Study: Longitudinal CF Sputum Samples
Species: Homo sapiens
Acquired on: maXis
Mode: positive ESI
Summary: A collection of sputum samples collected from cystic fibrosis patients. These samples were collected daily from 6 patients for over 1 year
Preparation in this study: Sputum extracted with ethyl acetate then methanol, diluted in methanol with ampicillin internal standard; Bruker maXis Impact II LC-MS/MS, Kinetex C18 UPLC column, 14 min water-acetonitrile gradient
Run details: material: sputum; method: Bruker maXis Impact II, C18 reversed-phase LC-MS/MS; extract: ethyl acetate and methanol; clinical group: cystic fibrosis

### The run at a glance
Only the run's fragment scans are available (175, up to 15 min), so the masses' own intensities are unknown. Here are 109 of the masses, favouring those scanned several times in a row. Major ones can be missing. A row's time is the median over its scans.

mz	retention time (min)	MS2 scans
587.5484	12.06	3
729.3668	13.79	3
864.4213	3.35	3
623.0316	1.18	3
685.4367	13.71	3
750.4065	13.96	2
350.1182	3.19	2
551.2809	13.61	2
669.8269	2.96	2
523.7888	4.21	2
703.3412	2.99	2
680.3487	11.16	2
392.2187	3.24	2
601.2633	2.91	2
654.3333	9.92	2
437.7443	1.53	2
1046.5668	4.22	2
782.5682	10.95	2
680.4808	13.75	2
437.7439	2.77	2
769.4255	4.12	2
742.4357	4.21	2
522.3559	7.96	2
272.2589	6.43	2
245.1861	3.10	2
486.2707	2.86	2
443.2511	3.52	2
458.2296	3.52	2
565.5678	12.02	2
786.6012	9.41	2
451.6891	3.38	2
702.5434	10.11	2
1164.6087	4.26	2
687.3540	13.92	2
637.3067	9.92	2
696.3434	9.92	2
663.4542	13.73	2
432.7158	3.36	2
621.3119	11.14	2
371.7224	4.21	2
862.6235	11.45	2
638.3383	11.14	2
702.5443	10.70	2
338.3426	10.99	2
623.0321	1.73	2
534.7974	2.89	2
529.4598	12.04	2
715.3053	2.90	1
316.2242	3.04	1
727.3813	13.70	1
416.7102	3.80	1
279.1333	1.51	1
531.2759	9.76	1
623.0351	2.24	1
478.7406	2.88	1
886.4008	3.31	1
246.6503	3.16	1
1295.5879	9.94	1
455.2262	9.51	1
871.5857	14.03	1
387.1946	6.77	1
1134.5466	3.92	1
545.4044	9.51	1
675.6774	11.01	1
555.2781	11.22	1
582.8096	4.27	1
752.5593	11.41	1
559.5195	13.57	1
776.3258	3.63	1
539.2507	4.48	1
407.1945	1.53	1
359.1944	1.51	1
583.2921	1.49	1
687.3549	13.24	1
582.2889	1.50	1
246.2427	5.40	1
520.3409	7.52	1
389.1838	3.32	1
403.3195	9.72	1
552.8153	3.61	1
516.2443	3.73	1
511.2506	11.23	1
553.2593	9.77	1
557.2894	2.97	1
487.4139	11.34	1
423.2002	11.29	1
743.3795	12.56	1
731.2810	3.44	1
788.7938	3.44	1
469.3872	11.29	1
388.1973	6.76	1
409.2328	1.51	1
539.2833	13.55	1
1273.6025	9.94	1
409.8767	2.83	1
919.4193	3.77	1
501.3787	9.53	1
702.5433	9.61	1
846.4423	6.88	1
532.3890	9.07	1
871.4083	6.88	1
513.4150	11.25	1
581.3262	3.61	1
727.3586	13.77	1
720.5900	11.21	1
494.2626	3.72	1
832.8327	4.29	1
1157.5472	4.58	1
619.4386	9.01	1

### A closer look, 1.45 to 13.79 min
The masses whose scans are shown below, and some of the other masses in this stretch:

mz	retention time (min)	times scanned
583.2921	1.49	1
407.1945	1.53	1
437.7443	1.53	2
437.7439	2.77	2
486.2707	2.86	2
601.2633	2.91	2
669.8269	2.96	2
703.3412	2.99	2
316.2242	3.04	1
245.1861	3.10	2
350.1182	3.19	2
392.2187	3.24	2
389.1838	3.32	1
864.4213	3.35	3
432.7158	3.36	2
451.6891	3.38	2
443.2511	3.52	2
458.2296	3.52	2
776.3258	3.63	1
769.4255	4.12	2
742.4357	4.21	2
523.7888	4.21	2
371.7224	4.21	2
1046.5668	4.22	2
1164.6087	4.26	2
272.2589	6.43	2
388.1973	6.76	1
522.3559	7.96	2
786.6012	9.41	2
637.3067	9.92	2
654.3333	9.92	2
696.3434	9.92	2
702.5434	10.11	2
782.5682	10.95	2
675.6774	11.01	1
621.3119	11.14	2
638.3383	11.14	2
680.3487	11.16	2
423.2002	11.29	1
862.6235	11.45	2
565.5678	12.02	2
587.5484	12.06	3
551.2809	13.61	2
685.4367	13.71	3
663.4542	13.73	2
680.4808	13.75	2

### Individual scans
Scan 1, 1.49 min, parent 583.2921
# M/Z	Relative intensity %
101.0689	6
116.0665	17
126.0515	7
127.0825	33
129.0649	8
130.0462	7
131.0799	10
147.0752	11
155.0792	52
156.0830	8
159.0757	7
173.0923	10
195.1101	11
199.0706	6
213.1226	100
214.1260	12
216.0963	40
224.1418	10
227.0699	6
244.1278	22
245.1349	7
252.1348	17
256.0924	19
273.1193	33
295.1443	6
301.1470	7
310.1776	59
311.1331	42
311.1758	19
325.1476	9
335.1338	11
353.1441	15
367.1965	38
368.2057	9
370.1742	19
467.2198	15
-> C25H40N7O9+; most likely C25H39N7O9 as [M+H]+. No structure assigned. The selected precursor is its M+1 isotope peak. (p = 0.84)

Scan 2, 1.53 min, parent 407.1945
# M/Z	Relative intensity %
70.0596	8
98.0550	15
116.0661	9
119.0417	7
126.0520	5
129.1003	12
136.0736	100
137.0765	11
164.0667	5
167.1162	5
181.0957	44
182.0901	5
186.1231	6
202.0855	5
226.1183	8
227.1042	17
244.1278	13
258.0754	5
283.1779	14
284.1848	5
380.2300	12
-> [M+H]+ of C19H26N4O6; a weak lead is Tyr-Gln-Pro, NC(=O)CCC(NC(=O)C(N)Cc1ccc(O)cc1)C(=O)N1CCCC1C(=O)O or something close to it. (p = 0.54).
Assigned peaks: 258.0754 C14H12NO4+ (C5H15N3O2 lost) | 244.1278 C10H18N3O4+ (C9H9NO2 lost) | 226.1183 C10H16N3O3+ (C9H11NO3 lost) | 202.0855 C12H12NO2+ | 186.1231 C8H16N3O2+ | 181.0957 C9H13N2O2+ | 167.1162 C9H15N2O+ | 164.0667 C4H10N3O4+

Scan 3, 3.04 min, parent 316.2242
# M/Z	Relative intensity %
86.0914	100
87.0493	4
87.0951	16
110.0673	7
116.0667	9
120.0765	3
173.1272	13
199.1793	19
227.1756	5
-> The ion is C15H30N3O4+. A better scan would help confirm this. Some main peaks are unassigned, so the spectrum may be mixed.

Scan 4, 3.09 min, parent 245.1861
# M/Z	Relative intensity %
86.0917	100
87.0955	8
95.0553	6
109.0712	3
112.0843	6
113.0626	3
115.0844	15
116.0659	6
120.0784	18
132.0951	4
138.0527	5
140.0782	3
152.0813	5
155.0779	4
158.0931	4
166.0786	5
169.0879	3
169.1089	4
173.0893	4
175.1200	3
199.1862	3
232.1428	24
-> C12H25N2O3+; most likely C12H24N2O3 as [M+H]+. No structure assigned. Some main peaks are unassigned, so the spectrum may be mixed.

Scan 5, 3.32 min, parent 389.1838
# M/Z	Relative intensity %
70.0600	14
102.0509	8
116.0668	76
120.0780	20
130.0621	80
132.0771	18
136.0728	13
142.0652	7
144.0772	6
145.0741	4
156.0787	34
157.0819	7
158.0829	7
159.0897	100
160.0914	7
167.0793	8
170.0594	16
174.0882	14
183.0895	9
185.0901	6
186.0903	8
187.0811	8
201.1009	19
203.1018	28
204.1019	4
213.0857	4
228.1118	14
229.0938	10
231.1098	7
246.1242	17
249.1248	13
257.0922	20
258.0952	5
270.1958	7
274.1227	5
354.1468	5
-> Likely NC(Cc1c[nH]c2ccccc12)C(=O)NC(CO)C(=O)N1CCCC1C(=O)O or a close isomer (C19H24N4O5, [M+H]+). (p = 0.77).
Assigned peaks: 354.1468 C19H20N3O4+ (H2O + NH3 lost) | 270.1958 C17H24N3+ (C2HNO5 lost) | 257.0922 C14H13N2O3+ (C5H12N2O2 lost) | 246.1242 C13H16N3O2+ (C6H9NO3 lost) | 228.1118 C13H14N3O+ (C6H11NO4 lost) | 204.1019 C12H14NO2+ (C7H11N3O3 lost) | 203.1018 C8H15N2O4+ (C11H10N2O lost) | 201.1009 C12H13N2O+ (C7H12N2O4 lost) | 187.0811 C6H11N4O3+ | 186.0903 C12H12NO+ | 185.0901 C8H13N2O3+ | 183.0895 C12H11N2+ | 170.0594 C11H8NO+ | 144.0772 C5H10N3O2+ | 142.0652 C10H8N+ | 132.0771 C4H10N3O2+

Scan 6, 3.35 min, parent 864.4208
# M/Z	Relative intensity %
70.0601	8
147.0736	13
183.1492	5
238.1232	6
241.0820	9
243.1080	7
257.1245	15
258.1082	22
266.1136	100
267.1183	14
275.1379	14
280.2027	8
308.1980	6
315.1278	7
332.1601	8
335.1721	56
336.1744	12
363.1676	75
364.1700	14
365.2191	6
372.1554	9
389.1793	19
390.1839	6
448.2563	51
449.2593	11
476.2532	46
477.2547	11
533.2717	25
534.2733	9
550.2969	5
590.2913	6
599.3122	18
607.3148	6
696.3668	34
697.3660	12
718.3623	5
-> Best ion formula, uncertain: C37H58N11O13+. (p = 0.58).
Assigned peaks: 718.3623 C31H48N11O9+ (C6H10O4 lost) | 183.1492 C10H19N2O+
Possible structures for C37H57N11O13 [M+H]+ (probability): CCC(C)C(NC(=O)C1CCCN1C(=O)C1CCCN1C(=O)CNC(=O)C1CCC(=O)N1)C(=O)NCC(=O)NCC(=O)NC(CCC(N)=O)C(=O)NC(CCC(N)=O)C(=O)O (in silico) (0.07) | CC(C)CC(NC(=O)C1CCCN1C(=O)C1CCCN1C(=O)CNC(=O)C1CCC(=O)N1)C(=O)NCC(=O)NCC(=O)NC(CCC(N)=O)C(=O)NC(CCC(N)=O)C(=O)O (in silico) (0.03) | other (0.90)

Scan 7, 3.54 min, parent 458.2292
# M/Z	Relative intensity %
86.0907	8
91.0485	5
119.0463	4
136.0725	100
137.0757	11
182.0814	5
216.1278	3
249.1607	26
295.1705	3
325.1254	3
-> C24H32N3O6+; most likely C24H31N3O6 as [M+H]+. No structure assigned. A better scan would help confirm this. (p = 0.90).
Assigned peaks: 249.1607 C14H21N2O2+ | 182.0814 C9H12NO3+ | 91.0485 C2H7N2O2+

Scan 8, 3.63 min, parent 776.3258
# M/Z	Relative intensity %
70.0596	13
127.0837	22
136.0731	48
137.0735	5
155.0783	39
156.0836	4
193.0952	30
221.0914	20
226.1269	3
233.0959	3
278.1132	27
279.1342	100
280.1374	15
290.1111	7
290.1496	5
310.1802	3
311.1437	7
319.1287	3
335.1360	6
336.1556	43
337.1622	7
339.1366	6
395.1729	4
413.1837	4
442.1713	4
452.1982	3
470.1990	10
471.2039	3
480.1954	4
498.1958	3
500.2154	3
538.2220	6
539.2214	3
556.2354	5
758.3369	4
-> C38H46N7O11+; most likely C38H45N7O11 as [M+H]+. No structure assigned. (p = 0.79).
Assigned peaks: 290.1496 C15H20N3O3+ | 221.0914 C11H13N2O3+
Possible structures for C38H45N7O11 [M+H]+ (probability): NCC(=O)NC(Cc1ccc(O)cc1)C(=O)NCC(=O)NC(Cc1ccc(O)cc1)C(=O)NCC(=O)N1CCCC1C(=O)NC(Cc1ccc(O)cc1)C(=O)O (in silico) (0.08) | NC(Cc1ccc(O)cc1)C(=O)NCC(=O)NCC(=O)NC(Cc1ccc(O)cc1)C(=O)NCC(=O)N1CCCC1C(=O)NC(Cc1ccc(O)cc1)C(=O)O (in silico) (0.06) | other (0.86)

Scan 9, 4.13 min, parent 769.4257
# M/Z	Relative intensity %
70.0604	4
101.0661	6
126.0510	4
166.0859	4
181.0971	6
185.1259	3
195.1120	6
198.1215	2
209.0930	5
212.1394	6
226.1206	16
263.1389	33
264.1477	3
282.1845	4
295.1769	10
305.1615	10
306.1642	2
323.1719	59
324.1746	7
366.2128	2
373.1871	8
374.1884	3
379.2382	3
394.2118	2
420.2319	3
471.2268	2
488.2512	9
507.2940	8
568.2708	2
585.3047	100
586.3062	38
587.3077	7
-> C38H57N8O9+; most likely C38H56N8O9 as [M+H]+. No structure assigned. A better scan would help confirm this. (p = 0.74).
Assigned peaks: 282.1845 C19H24NO+ | 263.1389 C14H19N2O3+ | 212.1394 C10H18N3O2+ | 209.0930 C10H13N2O3+ | 195.1120 C10H15N2O2+ | 181.0971 C9H13N2O2+ | 166.0859 C9H12NO2+
Possible structures for C38H56N8O9 [M+H]+ (probability): CCC(C)C(N)C(=O)NC(C)C(=O)N1CCCC1C(=O)N1CCCC1C(=O)NC(CCC(N)=O)C(=O)N1CCCC1C(=O)NC(Cc1ccccc1)C(=O)O (in silico) (0.10) | other (0.90)

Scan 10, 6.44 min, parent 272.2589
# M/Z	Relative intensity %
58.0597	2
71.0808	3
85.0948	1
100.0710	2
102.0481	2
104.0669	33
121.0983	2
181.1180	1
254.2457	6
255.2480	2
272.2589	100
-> C16H34NO2+; most likely C16H33NO2 as [M+H]+. No structure assigned.

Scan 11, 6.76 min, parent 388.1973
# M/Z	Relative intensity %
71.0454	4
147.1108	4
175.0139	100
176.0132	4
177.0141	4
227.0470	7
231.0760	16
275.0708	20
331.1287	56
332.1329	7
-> Not annotated.

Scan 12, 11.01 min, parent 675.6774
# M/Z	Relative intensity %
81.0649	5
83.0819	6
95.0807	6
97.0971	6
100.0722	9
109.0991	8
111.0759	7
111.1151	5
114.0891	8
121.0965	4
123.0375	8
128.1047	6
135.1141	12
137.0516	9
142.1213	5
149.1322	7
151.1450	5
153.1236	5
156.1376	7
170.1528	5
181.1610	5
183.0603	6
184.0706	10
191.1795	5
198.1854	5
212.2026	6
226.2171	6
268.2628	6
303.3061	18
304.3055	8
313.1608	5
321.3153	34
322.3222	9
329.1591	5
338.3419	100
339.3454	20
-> Tentatively the lipid FA 22:1 amide (C22H43NO, [2M+H]+). This ion alone may not settle the call. (p = 0.55).
Assigned peaks: 338.3419 C22H44NO+ | 321.3153 C22H41O+ | 303.3061 C22H39+ | 268.2628 C17H34NO+ | 226.2171 C14H28NO+ | 198.1854 C12H24NO+ | 191.1795 C14H23+ | 170.1528 C10H20NO+ | 156.1376 C9H18NO+ | 149.1322 C11H17+ | 142.1213 C8H16NO+ | 121.0965 C4H13N2O2+ | 111.1151 C8H15+

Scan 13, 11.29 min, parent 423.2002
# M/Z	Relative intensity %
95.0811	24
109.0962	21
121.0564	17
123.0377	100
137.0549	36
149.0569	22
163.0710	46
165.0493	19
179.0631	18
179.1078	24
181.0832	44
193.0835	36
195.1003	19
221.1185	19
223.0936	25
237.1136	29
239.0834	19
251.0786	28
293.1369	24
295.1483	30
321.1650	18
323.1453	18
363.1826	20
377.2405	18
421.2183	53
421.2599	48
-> Best ion formula, uncertain: C22H31O8+. Some main peaks are unassigned, so the spectrum may be mixed.

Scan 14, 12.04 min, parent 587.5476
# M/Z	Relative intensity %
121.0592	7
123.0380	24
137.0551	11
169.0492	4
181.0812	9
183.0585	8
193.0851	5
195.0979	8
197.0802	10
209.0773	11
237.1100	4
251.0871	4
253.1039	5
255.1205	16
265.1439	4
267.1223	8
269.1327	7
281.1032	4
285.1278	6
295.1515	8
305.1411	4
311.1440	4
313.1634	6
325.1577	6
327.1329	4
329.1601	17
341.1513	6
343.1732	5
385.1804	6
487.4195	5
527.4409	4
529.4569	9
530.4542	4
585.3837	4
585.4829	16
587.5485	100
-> Best ion formula, uncertain: C36H72N2NaO2+. This ion alone may not settle the call.

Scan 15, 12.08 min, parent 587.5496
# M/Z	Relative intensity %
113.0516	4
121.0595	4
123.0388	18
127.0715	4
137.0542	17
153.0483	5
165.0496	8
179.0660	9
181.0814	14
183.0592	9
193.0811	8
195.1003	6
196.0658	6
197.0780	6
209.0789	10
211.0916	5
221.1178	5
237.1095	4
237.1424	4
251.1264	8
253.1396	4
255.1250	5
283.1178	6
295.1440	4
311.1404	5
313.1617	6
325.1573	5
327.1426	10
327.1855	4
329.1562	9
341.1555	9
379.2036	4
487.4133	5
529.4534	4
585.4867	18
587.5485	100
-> Best ion formula, uncertain: C36H72N2NaO2+. This ion alone may not settle the call.

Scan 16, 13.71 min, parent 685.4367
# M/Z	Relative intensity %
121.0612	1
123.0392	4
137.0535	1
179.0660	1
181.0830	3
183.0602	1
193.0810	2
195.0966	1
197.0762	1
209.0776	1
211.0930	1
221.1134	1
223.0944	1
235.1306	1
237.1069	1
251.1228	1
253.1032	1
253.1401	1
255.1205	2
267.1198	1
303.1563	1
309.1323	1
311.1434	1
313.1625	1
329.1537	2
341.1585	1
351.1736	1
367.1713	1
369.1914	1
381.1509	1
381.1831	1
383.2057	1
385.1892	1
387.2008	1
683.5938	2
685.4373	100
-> The ion is C42H63NaO4P+. This ion alone may not settle the call.

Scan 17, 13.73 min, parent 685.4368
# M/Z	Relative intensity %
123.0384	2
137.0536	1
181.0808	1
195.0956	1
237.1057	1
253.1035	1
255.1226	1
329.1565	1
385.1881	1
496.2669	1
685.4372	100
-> The ion is C42H63NaO4P+. This ion alone may not settle the call.

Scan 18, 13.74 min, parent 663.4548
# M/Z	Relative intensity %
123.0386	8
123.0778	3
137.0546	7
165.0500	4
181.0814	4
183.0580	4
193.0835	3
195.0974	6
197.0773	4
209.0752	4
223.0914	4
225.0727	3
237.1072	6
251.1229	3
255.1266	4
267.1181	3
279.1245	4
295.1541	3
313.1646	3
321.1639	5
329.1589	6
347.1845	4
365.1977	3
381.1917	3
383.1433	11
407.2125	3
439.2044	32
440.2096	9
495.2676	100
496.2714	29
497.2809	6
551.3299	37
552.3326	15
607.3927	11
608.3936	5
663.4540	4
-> Level 3: C42H63O4P | [M+H]+ | Tris(2,4-di-tert-butylphenyl)phosphate or isomer | CC(C)(C)c1ccc(OP(=O)(Oc2ccc(C(C)(C)C)cc2C(C)(C)C)Oc2ccc(C(C)(C)C)cc2C(C)(C)C)c(C(C)(C)C)c1.
Assigned peaks: 663.4540 C42H64O4P+ (precursor) | 607.3927 C38H56O4P+ (C4H8 lost) | 551.3299 C34H48O4P+ (C8H16 lost) | 495.2676 C30H40O4P+ (C12H24 lost) | 439.2044 C26H32O4P+

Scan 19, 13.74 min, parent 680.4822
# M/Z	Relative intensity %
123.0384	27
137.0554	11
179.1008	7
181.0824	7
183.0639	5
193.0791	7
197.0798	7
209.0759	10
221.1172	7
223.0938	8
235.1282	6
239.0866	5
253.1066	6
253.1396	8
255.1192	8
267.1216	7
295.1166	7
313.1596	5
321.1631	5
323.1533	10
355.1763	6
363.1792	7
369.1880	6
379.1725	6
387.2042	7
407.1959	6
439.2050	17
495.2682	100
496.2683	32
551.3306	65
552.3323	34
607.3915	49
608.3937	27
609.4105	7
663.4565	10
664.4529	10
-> Appears at about the same time as scan 18, and the two masses fit one molecule, C42H63O4P, as [M+H]+ there and [M+NH4]+ here. [M+NH4]+ of C42H63O4P, probably Tris(2,4-di-tert-butylphenyl)phosphate, CC(C)(C)c1ccc(OP(=O)(Oc2ccc(C(C)(C)C)cc2C(C)(C)C)Oc2ccc(C(C)(C)C)cc2C(C)(C)C)c(C(C)(C)C)c1. (p = 0.79).
Assigned peaks: 664.4529 C41H63NO4P+ (CH4 lost) | 663.4565 C42H64O4P+ (NH3 lost) | 609.4105 C38H58O4P+ (C4H9N lost) | 607.3915 C38H56O4P+ (C4H11N lost) | 551.3306 C34H48O4P+ (C8H19N lost) | 495.2682 C30H40O4P+ (C12H27N lost) | 439.2050 C26H32O4P+ | 387.2042 C23H32O3P+ | 313.1596 C23H21O+ | 239.0866 C19H11+
Possible structures for C42H63O4P [M+NH4]+ (probability): Tris(2,4-di-tert-butylphenyl)phosphate, CC(C)(C)c1ccc(OP(=O)(Oc2ccc(C(C)(C)C)cc2C(C)(C)C)Oc2ccc(C(C)(C)C)cc2C(C)(C)C)c(C(C)(C)C)c1 (0.79) | other (0.21)

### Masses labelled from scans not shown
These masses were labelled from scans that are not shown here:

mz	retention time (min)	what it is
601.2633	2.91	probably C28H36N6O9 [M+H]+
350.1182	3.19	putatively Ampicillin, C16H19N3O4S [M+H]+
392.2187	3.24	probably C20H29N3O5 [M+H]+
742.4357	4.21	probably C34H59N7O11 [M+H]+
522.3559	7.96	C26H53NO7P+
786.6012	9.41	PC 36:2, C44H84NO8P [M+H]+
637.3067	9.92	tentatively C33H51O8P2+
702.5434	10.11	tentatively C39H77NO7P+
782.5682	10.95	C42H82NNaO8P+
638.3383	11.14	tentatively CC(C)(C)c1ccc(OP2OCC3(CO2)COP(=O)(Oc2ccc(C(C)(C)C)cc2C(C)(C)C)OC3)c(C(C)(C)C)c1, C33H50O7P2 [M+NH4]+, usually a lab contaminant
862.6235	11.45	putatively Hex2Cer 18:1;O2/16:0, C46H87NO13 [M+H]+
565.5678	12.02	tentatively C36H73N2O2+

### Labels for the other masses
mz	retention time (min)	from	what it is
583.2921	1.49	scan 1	perhaps an isotope peak of C25H40N7O9+
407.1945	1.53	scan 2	tentatively Tyr-Gln-Pro or an isomer, C19H26N4O6 [M+H]+
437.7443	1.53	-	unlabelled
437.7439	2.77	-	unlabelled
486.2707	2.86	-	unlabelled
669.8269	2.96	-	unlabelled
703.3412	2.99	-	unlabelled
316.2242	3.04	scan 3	probably C15H30N3O4+ (the spectrum may be mixed)
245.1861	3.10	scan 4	probably C12H24N2O3 [M+H]+ (the spectrum may be mixed)
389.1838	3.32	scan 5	likely NC(Cc1c[nH]c2ccccc12)C(=O)NC(CO)C(=O)N1CCCC1C(=O)O or an isomer, C19H24N4O5 [M+H]+
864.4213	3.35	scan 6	tentatively C37H58N11O13+
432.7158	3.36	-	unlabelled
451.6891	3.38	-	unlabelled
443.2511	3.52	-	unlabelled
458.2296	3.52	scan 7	probably C24H31N3O6 [M+H]+
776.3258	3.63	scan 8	probably C38H45N7O11 [M+H]+
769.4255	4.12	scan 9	probably C38H56N8O9 [M+H]+
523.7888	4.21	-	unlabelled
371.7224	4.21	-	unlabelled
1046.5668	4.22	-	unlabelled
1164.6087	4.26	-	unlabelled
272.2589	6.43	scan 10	probably C16H33NO2 [M+H]+
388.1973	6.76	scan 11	unlabelled
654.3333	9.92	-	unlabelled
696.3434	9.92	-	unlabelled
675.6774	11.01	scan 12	tentatively FA 22:1 amide, C22H43NO [2M+H]+, usually a lab contaminant
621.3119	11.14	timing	probably [M+H]+ of the molecule that gives 638.3383 (C33H50O7P2), usually a lab contaminant
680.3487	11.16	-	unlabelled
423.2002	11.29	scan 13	tentatively C22H31O8+ (the spectrum may be mixed)
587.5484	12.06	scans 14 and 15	tentatively C36H72N2NaO2+
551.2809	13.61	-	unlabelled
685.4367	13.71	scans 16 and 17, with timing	probably [M+Na]+ of the molecule that gives 680.4808 (likely Tris(2,4-di-tert-butylphenyl)phosphate), usually a lab contaminant
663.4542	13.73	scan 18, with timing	probably [M+H]+ of the molecule that gives 680.4808 (likely Tris(2,4-di-tert-butylphenyl)phosphate), usually a lab contaminant
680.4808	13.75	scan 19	likely Tris(2,4-di-tert-butylphenyl)phosphate, C42H63O4P [M+NH4]+, usually a lab contaminant

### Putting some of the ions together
- At 11.14 min, 2 masses probably come from one molecule, tentatively CC(C)(C)c1ccc(OP2OCC3(CO2)COP(=O)(Oc2ccc(C(C)(C)C)cc2C(C)(C)C)OC3)c(C(C)(C)C)c1 (C33H50O7P2), usually a lab contaminant: 638.3383 [M+NH4]+ and 621.3119 [M+H]+.
- At 13.75 min, 3 masses probably come from one molecule, likely Tris(2,4-di-tert-butylphenyl)phosphate (C42H63O4P), usually a lab contaminant: 680.4808 [M+NH4]+, 663.4542 [M+H]+ and 685.4367 [M+Na]+.